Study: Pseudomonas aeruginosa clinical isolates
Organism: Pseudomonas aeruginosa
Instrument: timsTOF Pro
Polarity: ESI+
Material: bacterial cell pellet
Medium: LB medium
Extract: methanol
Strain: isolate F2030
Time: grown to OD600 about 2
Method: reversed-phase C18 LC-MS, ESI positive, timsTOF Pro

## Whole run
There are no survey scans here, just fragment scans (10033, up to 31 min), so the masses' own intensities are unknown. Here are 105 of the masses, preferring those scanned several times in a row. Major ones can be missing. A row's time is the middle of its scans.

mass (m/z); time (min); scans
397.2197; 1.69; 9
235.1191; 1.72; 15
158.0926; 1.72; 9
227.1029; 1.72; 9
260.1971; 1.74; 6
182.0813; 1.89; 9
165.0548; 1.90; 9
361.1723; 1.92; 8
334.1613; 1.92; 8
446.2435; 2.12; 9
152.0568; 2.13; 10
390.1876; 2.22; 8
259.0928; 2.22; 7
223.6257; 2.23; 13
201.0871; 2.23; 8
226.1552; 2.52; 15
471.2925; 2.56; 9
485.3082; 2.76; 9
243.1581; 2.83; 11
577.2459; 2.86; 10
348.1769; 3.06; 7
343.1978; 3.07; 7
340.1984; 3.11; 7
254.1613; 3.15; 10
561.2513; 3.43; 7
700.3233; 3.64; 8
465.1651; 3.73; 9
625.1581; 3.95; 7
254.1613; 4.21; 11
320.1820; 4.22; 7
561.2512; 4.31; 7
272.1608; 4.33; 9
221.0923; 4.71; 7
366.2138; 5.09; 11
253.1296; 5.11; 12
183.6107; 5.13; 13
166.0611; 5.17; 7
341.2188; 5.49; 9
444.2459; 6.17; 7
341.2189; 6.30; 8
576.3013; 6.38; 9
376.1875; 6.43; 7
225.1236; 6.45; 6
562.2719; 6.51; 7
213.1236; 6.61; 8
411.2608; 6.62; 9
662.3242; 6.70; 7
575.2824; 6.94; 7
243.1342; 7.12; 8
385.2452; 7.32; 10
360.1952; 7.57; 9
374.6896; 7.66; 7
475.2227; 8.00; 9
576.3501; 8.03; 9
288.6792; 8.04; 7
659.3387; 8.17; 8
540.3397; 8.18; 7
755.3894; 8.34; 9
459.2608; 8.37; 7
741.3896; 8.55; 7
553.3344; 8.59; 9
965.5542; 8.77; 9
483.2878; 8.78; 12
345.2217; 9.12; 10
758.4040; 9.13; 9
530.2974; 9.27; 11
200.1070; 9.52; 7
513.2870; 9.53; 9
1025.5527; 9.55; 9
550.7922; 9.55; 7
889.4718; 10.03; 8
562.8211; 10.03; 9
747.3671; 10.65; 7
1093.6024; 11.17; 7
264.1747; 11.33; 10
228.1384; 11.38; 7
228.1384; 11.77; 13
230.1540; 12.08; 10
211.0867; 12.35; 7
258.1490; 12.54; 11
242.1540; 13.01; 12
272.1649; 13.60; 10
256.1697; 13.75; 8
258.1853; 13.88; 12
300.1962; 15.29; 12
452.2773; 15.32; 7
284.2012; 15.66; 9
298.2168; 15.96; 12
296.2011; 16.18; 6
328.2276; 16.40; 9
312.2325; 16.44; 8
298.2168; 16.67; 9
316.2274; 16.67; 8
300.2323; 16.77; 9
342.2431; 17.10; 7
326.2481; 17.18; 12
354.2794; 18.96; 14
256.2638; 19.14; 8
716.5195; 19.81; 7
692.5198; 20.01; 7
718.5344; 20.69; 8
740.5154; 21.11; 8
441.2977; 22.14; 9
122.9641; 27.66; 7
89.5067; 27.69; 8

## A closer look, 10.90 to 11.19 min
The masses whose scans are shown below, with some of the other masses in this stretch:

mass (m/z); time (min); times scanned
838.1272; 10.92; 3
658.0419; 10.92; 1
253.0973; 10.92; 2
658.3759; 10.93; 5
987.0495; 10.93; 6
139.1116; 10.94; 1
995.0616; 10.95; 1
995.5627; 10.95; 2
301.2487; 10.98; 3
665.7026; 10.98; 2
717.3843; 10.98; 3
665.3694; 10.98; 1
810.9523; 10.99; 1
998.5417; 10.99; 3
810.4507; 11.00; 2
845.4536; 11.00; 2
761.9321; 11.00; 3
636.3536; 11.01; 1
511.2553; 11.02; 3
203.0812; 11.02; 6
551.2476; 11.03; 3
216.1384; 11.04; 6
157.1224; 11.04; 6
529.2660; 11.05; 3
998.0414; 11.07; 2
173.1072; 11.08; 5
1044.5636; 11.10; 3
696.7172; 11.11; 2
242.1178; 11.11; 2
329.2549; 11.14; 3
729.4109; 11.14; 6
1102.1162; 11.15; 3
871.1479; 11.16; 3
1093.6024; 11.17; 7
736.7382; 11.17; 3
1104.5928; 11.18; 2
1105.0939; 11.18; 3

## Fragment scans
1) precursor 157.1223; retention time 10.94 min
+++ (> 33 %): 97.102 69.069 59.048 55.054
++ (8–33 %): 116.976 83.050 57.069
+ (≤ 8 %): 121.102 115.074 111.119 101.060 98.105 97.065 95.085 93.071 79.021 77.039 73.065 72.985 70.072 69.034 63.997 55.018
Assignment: Ion C9H17O2+, likely [M+H]+ of C9H16O2; structure open.
Peak formulas, by exact mass: 55.018 = C3H3O+ (loss of C6H14O); 55.054 = C4H7+ (loss of C5H10O2); 57.069 = C4H9+ (loss of C5H8O2); 59.048 = C3H7O+ (loss of C6H10O); 69.069 = C5H9+ (loss of C4H8O2); 73.065 = C4H9O+ (loss of C5H8O); 83.050 = C5H7O+ (loss of C4H10O); 95.085 = C7H11+ (loss of C2H6O2); 97.065 = C6H9O+ (loss of C3H8O); 97.102 = C7H13+ (loss of C2H4O2); 101.060 = C5H9O2+ (loss of C4H8)

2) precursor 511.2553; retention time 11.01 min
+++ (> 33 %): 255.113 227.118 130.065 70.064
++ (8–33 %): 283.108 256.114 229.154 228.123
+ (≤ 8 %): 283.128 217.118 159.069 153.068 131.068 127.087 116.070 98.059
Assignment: Ion C27H35N4O6+, likely [M+H]+ of C27H34N4O6; structure open.
Peak formulas, by exact mass: 70.064 = C4H8N+; 98.059 = C5H8NO+; 116.070 = C5H10NO2+; 130.065 = C9H8N+; 227.118 = C14H15N2O+; 255.113 = C15H15N2O2+; 283.108 = C16H15N2O3+

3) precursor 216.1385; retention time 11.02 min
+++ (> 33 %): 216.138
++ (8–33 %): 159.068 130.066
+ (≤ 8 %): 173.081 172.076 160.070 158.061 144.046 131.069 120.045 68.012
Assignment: Ion C14H18NO+, likely [M+H]+ of C14H17NO; structure open.
Peak formulas, by exact mass: 68.012 = C3H2NO+ (loss of C11H16); 120.045 = C7H6NO+ (loss of C7H12); 130.066 = C9H8N+ (loss of C5H10O); 158.061 = C10H8NO+ (loss of C4H10); 159.068 = C10H9NO+•; 172.076 = C11H10NO+ (loss of C3H8); 216.138 = C14H18NO+ precursor

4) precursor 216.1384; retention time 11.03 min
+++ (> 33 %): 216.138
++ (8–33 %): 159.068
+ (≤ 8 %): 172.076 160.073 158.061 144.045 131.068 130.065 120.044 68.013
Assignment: Ion C14H18NO+, likely [M+H]+ of C14H17NO; structure open.
Peak formulas, by exact mass: 68.013 = C3H2NO+ (loss of C11H16); 120.044 = C7H6NO+ (loss of C7H12); 130.065 = C9H8N+ (loss of C5H10O); 144.045 = C9H6NO+ (loss of C5H12); 158.061 = C10H8NO+ (loss of C4H10); 159.068 = C10H9NO+•; 172.076 = C11H10NO+ (loss of C3H8); 216.138 = C14H18NO+ precursor

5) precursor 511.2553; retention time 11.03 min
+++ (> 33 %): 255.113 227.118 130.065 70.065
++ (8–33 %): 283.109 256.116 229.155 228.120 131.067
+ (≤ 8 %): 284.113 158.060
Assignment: Ion C27H35N4O6+, likely [M+H]+ of C27H34N4O6; structure open.
Peak formulas, by exact mass: 70.065 = C4H8N+; 130.065 = C9H8N+; 158.060 = C10H8NO+; 227.118 = C14H15N2O+; 229.155 = C11H21N2O3+; 255.113 = C15H15N2O2+; 283.109 = C16H15N2O3+

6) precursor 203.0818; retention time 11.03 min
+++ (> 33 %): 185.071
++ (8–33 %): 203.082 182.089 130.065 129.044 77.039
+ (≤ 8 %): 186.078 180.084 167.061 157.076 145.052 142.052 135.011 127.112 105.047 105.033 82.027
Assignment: Vasicinone, O=c1c2ccccc2nc2n1CCC2O or a close isomer (C11H10N2O2, [M+H]+).
Peak formulas, by exact mass: 77.039 = C6H5+ (loss of C5H6N2O2); 105.033 = C7H5O+ (loss of C4H6N2O); 129.044 = C8H5N2+ (loss of C3H6O2); 130.065 = C9H8N+ (loss of C2H3NO2); 157.076 = C10H9N2+ (loss of CH2O2); 185.071 = C11H9N2O+ (loss of H2O); 203.082 = C11H11N2O2+ precursor
Chance of each structure for C11H10N2O2 [M+H]+: 42% Vasicinone, O=c1c2ccccc2nc2n1CCC2O; 58% other

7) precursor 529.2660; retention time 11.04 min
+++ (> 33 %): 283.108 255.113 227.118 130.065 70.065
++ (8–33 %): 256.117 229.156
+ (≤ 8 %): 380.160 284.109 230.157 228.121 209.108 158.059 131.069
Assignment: Composition C27H37N4O7+; not identified further. This ion alone may not settle the call.
Peak formulas, by exact mass: 70.065 = C4H8N+; 130.065 = C9H8N+; 227.118 = C14H15N2O+; 229.156 = C11H21N2O3+; 255.113 = C15H15N2O2+; 283.108 = C16H15N2O3+

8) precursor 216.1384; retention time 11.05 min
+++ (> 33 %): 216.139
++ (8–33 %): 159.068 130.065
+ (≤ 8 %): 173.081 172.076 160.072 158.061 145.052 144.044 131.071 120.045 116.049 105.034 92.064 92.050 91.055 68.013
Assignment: Ion C14H18NO+, likely [M+H]+ of C14H17NO; structure open. Likely class: Quinolines and derivatives.
Peak formulas, by exact mass: 68.013 = C3H2NO+ (loss of C11H16); 91.055 = C7H7+ (loss of C7H11NO); 92.050 = C6H6N+ (loss of C8H12O); 120.045 = C7H6NO+ (loss of C7H12); 130.065 = C9H8N+ (loss of C5H10O); 144.044 = C9H6NO+ (loss of C5H12); 158.061 = C10H8NO+ (loss of C4H10); 159.068 = C10H9NO+•; 172.076 = C11H10NO+ (loss of C3H8); 216.139 = C14H18NO+ precursor

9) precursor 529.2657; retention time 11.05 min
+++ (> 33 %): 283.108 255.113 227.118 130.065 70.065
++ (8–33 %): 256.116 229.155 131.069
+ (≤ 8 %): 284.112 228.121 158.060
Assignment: Composition C27H37N4O7+; not identified further. This ion alone may not settle the call.
Peak formulas, by exact mass: 70.065 = C4H8N+; 130.065 = C9H8N+; 158.060 = C10H8NO+; 227.118 = C14H15N2O+; 229.155 = C11H21N2O3+; 255.113 = C15H15N2O2+; 283.108 = C16H15N2O3+

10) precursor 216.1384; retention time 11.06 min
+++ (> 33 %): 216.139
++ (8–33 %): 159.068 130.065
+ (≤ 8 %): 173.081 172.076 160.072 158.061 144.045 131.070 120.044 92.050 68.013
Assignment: Ion C14H18NO+, likely [M+H]+ of C14H17NO; structure open.
Peak formulas, by exact mass: 68.013 = C3H2NO+ (loss of C11H16); 92.050 = C6H6N+ (loss of C8H12O); 120.044 = C7H6NO+ (loss of C7H12); 130.065 = C9H8N+ (loss of C5H10O); 158.061 = C10H8NO+ (loss of C4H10); 159.068 = C10H9NO+•; 172.076 = C11H10NO+ (loss of C3H8); 216.139 = C14H18NO+ precursor

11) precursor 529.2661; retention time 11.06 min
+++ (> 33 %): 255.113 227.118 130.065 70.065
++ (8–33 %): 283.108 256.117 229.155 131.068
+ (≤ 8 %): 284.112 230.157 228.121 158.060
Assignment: Composition C27H37N4O7+; not identified further. This ion alone may not settle the call.
Peak formulas, by exact mass: 70.065 = C4H8N+; 130.065 = C9H8N+; 158.060 = C10H8NO+; 227.118 = C14H15N2O+; 229.155 = C11H21N2O3+; 255.113 = C15H15N2O2+; 283.108 = C16H15N2O3+

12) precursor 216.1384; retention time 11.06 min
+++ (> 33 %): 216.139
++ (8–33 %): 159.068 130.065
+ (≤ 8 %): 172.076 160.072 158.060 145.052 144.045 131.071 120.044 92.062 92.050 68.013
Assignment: Ion C14H18NO+, likely [M+H]+ of C14H17NO; structure open. Likely class: Quinolines and derivatives.
Peak formulas, by exact mass: 68.013 = C3H2NO+ (loss of C11H16); 120.044 = C7H6NO+ (loss of C7H12); 130.065 = C9H8N+ (loss of C5H10O); 144.045 = C9H6NO+ (loss of C5H12); 158.060 = C10H8NO+ (loss of C4H10); 159.068 = C10H9NO+•; 172.076 = C11H10NO+ (loss of C3H8); 216.139 = C14H18NO+ precursor

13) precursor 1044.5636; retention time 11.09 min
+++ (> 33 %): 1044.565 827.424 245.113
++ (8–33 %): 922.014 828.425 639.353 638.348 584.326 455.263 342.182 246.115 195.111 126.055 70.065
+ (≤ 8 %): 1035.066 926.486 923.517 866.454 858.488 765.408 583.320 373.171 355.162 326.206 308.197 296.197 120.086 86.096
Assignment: Small ions: 126.055 C6H8NO2+, 70.065 C4H8N+.

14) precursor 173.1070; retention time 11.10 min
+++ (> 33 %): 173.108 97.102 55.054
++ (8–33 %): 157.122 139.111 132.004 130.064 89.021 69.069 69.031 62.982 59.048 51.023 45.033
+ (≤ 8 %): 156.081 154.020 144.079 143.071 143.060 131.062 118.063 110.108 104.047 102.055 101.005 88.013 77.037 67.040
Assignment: Ion formula probably C11H13N2+.

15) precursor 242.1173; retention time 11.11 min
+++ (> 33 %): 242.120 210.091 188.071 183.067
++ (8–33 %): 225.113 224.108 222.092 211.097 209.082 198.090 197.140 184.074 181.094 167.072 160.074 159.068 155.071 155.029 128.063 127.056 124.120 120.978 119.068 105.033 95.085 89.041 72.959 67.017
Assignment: Mass differences fit H2O to 224.108, CH4O to 210.091. Formula candidates: C15H16NO2+, score 0.90. Under C15H16NO2+: assigned product ions: 224.108 C15H14NO+, 210.091 C14H12NO+, 188.071 C11H10NO2+, 105.033 C7H5O+, 95.085 C7H11+.

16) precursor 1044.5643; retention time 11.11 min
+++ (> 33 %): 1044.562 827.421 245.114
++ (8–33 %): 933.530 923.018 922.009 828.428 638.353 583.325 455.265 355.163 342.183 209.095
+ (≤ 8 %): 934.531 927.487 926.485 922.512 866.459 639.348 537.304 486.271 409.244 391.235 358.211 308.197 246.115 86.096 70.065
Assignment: Small ions: 86.096 C5H12N+, 70.065 C4H8N+.

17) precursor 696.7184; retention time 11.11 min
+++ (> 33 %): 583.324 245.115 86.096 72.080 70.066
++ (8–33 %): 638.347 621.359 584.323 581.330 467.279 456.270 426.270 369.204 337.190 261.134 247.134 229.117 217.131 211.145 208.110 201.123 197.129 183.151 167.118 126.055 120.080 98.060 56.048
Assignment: Small ions: 167.118 C9H15N2O+, 126.055 C6H8NO2+, 120.080 C8H10N+, 98.060 C5H8NO+, 86.096 C5H12N+, 70.066 C4H8N+.

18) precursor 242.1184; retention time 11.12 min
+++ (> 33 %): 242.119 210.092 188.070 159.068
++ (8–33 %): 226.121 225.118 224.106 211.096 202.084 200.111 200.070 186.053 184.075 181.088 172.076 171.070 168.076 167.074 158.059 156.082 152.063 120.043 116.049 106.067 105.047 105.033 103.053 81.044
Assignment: Ion formula probably C15H16NO2+.
Peak formulas, by exact mass: 103.053 = C8H7+ (loss of C7H9NO2); 105.033 = C7H5O+ (loss of C8H11NO); 116.049 = C8H6N+ (loss of C7H10O2); 159.068 = C10H9NO+•; 172.076 = C11H10NO+ (loss of C4H6O); 181.088 = C13H11N+•; 184.075 = C12H10NO+ (loss of C3H6O); 200.070 = C12H10NO2+ (loss of C3H6); 210.092 = C14H12NO+ (loss of CH4O); 224.106 = C15H14NO+ (loss of H2O); 242.119 = C15H16NO2+ precursor

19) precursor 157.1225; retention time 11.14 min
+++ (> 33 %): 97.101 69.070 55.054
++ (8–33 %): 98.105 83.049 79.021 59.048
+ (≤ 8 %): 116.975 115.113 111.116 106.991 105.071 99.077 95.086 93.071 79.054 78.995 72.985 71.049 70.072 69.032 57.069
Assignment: Ion C9H17O2+, likely [M+H]+ of C9H16O2; structure open.
Peak formulas, by exact mass: 55.054 = C4H7+ (loss of C5H10O2); 59.048 = C3H7O+ (loss of C6H10O); 69.070 = C5H9+ (loss of C4H8O2); 79.054 = C6H7+; 83.049 = C5H7O+ (loss of C4H10O); 95.086 = C7H11+ (loss of C2H6O2); 97.101 = C7H13+ (loss of C2H4O2); 111.116 = C8H15+ (loss of CH2O2)

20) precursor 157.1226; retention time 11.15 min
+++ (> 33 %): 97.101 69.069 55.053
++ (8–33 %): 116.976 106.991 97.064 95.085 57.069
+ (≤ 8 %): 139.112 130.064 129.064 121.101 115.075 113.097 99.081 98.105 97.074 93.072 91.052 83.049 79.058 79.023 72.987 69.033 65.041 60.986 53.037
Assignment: Composition C9H17O2+; not identified further. This ion alone may not settle the call.
Peak formulas, by exact mass: 57.069 = C4H9+ (loss of C5H8O2); 69.033 = C4H5O+ (loss of C5H12O); 69.069 = C5H9+ (loss of C4H8O2); 83.049 = C5H7O+ (loss of C4H10O); 95.085 = C7H11+ (loss of C2H6O2); 97.101 = C7H13+ (loss of C2H4O2); 99.081 = C6H11O+ (loss of C3H6O); 113.097 = C7H13O+ (loss of C2H4O); 115.075 = C6H11O2+ (loss of C3H6); 121.101 = C9H13+ (loss of 2 H2O); 139.112 = C9H15O+ (loss of H2O)

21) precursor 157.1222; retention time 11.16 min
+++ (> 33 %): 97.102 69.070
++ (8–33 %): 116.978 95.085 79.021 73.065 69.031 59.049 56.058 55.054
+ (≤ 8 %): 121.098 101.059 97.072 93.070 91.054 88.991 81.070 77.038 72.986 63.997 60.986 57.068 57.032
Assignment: Ion C9H17O2+, likely [M+H]+ of C9H16O2; structure open.
Peak formulas, by exact mass: 55.054 = C4H7+ (loss of C5H10O2); 59.049 = C3H7O+ (loss of C6H10O); 69.070 = C5H9+ (loss of C4H8O2); 73.065 = C4H9O+ (loss of C5H8O); 77.038 = C6H5+; 81.070 = C6H9+ (loss of C3H8O2); 91.054 = C7H7+; 93.070 = C7H9+; 95.085 = C7H11+ (loss of C2H6O2); 97.102 = C7H13+ (loss of C2H4O2)

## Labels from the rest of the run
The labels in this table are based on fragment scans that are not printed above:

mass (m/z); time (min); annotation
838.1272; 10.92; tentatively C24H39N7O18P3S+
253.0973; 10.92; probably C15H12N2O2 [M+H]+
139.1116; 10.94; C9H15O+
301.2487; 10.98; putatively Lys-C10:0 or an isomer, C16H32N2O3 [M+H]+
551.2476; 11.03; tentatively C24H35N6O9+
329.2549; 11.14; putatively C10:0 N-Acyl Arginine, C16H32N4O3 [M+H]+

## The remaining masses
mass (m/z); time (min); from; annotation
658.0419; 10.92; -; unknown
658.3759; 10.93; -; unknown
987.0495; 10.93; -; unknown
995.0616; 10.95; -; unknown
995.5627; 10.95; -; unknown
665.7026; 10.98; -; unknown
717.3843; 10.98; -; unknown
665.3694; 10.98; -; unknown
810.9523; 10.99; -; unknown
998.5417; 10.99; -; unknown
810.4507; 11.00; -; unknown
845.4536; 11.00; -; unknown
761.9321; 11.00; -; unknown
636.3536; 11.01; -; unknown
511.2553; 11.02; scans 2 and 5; probably C27H34N4O6 [M+H]+
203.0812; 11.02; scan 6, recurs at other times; Vasicinone or an isomer, C11H10N2O2 [M+H]+ (perhaps background, or a peak's tail)
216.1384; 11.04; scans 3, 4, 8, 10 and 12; probably C14H17NO [M+H]+
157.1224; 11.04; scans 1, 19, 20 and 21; probably C9H16O2 [M+H]+
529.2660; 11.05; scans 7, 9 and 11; probably C27H37N4O7+
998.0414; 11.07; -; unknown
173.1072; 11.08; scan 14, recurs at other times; tentatively C11H13N2+ (perhaps background, or a peak's tail)
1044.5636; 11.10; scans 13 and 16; unknown
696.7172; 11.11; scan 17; unknown
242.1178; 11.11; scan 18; tentatively C15H16NO2+
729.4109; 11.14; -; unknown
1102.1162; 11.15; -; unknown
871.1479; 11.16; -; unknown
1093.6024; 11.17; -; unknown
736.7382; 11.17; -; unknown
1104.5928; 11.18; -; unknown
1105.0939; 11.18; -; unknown